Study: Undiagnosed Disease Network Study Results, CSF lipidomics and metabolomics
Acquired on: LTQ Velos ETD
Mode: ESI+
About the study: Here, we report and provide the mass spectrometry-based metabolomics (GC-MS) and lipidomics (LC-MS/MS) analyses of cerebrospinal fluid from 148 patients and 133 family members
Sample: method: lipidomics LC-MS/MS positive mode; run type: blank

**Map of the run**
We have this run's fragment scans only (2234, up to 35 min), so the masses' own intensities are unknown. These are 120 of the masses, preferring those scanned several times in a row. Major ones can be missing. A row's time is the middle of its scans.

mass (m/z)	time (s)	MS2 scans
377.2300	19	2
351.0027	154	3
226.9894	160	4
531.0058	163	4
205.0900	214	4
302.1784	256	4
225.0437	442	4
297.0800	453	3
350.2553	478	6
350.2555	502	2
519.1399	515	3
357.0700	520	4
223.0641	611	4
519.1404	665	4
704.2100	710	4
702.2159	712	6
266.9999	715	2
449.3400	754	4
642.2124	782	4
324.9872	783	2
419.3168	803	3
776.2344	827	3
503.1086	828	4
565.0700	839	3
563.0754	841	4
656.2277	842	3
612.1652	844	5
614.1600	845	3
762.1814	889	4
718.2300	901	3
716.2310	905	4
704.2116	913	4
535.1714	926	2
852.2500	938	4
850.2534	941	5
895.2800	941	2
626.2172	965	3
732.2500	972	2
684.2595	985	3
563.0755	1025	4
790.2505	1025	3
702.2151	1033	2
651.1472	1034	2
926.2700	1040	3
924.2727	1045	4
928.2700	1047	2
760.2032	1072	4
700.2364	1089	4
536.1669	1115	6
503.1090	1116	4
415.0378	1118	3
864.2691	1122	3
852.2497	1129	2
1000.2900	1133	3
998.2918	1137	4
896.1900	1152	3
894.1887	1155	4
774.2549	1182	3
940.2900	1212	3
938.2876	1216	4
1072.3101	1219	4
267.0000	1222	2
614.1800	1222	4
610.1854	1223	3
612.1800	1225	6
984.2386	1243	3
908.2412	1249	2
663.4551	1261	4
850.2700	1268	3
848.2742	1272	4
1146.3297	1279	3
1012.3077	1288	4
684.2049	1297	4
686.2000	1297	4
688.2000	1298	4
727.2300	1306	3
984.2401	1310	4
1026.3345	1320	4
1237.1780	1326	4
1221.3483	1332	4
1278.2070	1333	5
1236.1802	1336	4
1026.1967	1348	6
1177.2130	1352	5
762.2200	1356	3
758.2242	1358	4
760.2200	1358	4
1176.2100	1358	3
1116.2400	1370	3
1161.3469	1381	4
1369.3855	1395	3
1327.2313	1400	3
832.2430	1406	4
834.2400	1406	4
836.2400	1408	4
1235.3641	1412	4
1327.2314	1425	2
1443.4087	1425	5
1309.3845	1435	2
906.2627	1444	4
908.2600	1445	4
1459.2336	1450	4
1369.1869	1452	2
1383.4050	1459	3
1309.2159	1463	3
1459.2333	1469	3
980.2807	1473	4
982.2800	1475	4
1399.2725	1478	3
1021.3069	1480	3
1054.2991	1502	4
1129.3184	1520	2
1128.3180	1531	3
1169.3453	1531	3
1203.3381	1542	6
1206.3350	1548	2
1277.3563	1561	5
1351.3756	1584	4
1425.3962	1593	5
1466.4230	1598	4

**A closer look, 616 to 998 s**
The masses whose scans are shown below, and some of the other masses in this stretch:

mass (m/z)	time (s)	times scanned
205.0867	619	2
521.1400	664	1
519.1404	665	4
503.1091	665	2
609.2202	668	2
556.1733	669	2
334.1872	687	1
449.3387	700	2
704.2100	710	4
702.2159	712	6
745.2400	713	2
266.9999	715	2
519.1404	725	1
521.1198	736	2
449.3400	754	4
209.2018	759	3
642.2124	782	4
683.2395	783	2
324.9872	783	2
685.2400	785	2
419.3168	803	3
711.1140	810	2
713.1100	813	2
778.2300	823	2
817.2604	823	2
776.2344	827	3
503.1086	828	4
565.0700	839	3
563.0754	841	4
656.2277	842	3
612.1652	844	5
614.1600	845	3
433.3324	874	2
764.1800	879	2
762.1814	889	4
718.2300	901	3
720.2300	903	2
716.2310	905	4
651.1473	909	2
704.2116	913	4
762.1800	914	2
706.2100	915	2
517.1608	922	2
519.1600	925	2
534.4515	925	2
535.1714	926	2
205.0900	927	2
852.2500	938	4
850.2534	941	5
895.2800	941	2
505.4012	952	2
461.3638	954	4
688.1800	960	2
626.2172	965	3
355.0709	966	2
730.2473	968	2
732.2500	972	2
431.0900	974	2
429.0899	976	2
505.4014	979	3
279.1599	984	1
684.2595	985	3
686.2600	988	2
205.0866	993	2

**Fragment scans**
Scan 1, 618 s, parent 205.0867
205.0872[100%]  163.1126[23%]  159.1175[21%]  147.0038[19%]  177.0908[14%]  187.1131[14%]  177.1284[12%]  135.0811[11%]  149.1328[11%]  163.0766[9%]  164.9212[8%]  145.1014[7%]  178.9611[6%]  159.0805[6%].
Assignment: Tentative composition C12H13O3+. A better scan would help confirm this.

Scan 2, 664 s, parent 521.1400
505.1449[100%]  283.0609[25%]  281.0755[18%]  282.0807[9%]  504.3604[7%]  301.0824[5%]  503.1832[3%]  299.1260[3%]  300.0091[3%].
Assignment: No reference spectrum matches. Candidate ion formulas, none certain: C23H25N2O12+ 0.21.

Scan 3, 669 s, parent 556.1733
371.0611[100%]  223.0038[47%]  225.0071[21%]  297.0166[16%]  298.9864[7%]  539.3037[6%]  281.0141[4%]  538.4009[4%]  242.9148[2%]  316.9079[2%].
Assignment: Likely siloxane background ion. A better scan would help confirm this.

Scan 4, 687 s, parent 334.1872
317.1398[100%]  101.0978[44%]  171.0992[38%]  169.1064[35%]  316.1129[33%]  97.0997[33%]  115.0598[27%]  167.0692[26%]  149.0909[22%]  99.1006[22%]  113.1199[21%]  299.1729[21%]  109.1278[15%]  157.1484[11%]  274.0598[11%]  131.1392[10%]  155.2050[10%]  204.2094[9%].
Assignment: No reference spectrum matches. Formula: undetermined. By mass alone: 149.0909 C5H13N2O3+, 101.0978 C6H13O+, 97.0997 C7H13+.

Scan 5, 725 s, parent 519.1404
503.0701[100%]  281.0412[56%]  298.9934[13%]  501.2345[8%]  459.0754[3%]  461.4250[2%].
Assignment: Likely siloxane background ion. A better scan would help confirm this.

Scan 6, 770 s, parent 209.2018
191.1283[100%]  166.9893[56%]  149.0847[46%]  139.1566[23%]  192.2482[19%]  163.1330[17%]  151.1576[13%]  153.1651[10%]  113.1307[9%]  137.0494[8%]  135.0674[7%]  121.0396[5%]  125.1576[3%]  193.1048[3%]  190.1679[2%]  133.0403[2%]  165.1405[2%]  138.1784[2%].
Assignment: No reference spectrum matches. Formula: undetermined. By mass alone: 153.1651 C11H21+.

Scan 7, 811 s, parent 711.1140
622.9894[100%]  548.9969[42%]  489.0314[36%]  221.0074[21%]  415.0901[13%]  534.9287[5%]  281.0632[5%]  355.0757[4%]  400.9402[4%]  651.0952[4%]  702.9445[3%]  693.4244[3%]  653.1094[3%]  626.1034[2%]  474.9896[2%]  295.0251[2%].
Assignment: Likely siloxane background ion. A better scan would help confirm this.

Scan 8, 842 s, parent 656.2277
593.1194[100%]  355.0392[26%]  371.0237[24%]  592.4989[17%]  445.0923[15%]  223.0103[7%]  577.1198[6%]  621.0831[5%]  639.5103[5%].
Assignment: Likely siloxane background ion. A better scan would help confirm this.

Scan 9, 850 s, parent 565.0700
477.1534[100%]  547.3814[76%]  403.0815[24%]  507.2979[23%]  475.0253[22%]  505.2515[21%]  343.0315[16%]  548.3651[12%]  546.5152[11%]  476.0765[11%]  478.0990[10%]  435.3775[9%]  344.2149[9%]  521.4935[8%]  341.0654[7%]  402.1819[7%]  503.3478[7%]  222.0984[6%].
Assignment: Likely siloxane background ion. A better scan would help confirm this.

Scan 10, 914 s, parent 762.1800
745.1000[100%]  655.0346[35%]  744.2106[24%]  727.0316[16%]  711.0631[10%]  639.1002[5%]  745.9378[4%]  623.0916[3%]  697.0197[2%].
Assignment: Likely siloxane background ion. A better scan would help confirm this.

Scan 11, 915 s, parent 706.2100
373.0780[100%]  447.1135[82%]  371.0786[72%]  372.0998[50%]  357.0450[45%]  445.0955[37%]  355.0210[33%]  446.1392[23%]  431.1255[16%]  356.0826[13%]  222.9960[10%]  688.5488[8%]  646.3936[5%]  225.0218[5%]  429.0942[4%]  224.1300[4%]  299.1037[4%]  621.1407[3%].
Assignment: Likely siloxane background ion. A better scan would help confirm this.

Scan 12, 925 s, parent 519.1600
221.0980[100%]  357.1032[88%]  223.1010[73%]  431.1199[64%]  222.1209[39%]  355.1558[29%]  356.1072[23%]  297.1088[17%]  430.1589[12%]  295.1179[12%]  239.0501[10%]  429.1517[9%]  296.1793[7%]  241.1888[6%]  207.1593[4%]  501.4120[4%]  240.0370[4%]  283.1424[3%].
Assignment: Likely siloxane background ion. A better scan would help confirm this.

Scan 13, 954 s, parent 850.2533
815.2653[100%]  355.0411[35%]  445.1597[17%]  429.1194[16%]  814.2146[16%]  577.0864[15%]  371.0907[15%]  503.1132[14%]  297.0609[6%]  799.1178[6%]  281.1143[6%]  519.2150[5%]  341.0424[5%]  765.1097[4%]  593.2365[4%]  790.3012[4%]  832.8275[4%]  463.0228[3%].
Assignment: Likely siloxane background ion. A better scan would help confirm this.

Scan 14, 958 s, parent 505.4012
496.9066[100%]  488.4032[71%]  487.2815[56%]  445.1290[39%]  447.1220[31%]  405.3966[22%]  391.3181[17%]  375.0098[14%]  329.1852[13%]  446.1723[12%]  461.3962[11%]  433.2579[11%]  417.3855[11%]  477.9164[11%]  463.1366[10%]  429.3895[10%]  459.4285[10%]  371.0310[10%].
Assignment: Tentative composition C30H53N2O4+. A better scan would help confirm this.

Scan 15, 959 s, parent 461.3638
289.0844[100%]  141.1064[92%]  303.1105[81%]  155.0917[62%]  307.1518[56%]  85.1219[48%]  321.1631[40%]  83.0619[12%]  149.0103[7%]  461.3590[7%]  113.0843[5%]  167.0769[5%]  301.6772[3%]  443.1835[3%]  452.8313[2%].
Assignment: Ion formula C29H49O4+; adduct and structure open. A better scan would help confirm this. Much of the strong signal is not assigned to this ion.

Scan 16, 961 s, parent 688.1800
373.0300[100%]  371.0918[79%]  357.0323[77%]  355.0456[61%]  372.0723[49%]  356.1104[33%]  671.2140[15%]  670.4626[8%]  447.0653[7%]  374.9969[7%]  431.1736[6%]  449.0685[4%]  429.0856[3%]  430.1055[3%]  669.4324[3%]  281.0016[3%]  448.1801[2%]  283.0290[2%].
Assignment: Likely siloxane background ion. A better scan would help confirm this.

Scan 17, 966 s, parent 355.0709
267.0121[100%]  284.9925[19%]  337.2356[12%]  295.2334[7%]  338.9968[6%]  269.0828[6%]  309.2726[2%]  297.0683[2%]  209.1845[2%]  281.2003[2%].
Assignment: Likely siloxane background ion. A better scan would help confirm this.

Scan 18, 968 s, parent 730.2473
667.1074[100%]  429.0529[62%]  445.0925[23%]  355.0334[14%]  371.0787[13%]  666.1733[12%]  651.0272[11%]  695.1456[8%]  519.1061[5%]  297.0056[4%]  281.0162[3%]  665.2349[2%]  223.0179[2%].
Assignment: Likely siloxane background ion. A better scan would help confirm this.

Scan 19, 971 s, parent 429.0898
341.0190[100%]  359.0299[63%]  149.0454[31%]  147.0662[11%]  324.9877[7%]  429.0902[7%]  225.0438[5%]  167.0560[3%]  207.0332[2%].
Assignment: Likely siloxane background ion.

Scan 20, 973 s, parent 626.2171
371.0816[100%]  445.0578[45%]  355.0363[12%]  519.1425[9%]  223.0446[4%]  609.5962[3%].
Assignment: Likely siloxane background ion. A better scan would help confirm this.

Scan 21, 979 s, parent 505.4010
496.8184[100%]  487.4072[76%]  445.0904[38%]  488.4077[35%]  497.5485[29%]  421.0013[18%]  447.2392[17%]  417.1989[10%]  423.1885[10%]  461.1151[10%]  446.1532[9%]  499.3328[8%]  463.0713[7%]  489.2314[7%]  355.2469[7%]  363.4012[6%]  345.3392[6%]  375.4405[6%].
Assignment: Tentative composition C30H53N2O4+. A better scan would help confirm this. Much of the strong signal is not assigned to this ion.

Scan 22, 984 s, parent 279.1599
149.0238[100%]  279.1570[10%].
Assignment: [M+H]+ of C16H22O4; probably Dibutyl phthalate, CCCCOC(=O)c1ccccc1C(=O)OCCCC or a near isomer. Class: Benzene and substituted derivatives.
Peak assignments: 279.1570 C16H23O4+ precursor; 149.0238 C8H5O3+

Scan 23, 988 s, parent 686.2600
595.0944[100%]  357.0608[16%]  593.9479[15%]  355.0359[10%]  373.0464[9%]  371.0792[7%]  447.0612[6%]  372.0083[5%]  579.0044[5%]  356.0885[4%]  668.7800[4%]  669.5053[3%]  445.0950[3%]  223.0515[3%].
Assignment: Likely siloxane background ion. A better scan would help confirm this.

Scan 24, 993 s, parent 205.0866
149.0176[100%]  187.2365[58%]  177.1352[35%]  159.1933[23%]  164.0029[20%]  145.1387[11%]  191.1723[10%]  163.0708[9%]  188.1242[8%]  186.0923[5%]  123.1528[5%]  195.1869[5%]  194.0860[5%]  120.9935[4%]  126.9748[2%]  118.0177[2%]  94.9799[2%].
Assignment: Ion formula C12H13O3+; adduct and structure open. A better scan would help confirm this. Much of the strong signal is not assigned to this ion.

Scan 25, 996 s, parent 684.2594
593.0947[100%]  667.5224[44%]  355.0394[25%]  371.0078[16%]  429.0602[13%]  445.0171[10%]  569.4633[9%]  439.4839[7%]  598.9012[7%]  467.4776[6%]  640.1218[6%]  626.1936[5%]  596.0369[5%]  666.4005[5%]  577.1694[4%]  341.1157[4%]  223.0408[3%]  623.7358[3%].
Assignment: Likely siloxane background ion. A better scan would help confirm this.

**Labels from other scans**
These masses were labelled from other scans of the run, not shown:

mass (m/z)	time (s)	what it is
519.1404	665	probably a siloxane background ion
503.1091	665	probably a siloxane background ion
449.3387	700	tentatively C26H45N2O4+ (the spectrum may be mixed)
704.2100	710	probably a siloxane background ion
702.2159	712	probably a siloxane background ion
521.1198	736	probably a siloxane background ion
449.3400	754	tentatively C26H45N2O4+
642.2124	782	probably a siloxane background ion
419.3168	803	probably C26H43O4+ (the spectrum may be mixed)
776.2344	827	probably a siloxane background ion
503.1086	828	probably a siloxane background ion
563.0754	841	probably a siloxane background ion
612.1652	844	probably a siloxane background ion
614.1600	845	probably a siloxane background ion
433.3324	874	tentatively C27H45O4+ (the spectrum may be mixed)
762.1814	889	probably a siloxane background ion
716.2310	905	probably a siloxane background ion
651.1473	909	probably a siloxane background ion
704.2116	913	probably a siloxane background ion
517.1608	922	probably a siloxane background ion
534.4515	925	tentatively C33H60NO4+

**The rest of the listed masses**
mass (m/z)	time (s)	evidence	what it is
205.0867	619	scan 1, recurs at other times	tentatively C12H13O3+ (perhaps background, or a peak's tail)
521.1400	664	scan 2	unlabelled
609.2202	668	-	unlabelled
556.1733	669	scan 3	probably a siloxane background ion
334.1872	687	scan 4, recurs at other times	unlabelled (perhaps background, or a peak's tail)
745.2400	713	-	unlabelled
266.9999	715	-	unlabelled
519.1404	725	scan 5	probably a siloxane background ion
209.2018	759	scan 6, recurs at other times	unlabelled (perhaps background, or a peak's tail)
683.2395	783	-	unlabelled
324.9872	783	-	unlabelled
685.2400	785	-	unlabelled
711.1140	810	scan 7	probably a siloxane background ion
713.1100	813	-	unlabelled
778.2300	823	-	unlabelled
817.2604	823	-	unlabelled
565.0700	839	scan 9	probably a siloxane background ion
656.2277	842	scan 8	probably a siloxane background ion
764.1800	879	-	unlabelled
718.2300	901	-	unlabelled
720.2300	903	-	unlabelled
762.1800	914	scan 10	probably a siloxane background ion
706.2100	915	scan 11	probably a siloxane background ion
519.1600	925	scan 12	probably a siloxane background ion
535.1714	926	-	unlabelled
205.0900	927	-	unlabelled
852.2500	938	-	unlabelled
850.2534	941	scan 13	probably a siloxane background ion
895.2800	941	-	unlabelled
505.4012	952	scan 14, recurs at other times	tentatively C30H53N2O4+ (perhaps background, or a peak's tail)
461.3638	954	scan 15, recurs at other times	probably C29H49O4+ (the spectrum may be mixed) (perhaps background, or a peak's tail)
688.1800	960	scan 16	probably a siloxane background ion
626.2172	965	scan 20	probably a siloxane background ion
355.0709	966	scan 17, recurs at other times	probably a siloxane background ion (perhaps background, or a peak's tail)
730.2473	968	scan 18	probably a siloxane background ion
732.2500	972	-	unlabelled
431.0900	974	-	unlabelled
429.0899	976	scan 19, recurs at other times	probably a siloxane background ion (perhaps background, or a peak's tail)
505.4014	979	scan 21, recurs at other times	tentatively C30H53N2O4+ (the spectrum may be mixed) (perhaps background, or a peak's tail)
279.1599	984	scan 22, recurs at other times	likely Dibutyl phthalate or an isomer, C16H22O4 [M+H]+, usually a lab contaminant (perhaps background, or a peak's tail)
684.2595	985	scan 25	probably a siloxane background ion
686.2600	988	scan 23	probably a siloxane background ion
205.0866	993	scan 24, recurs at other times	probably C12H13O3+ (the spectrum may be mixed) (perhaps background, or a peak's tail)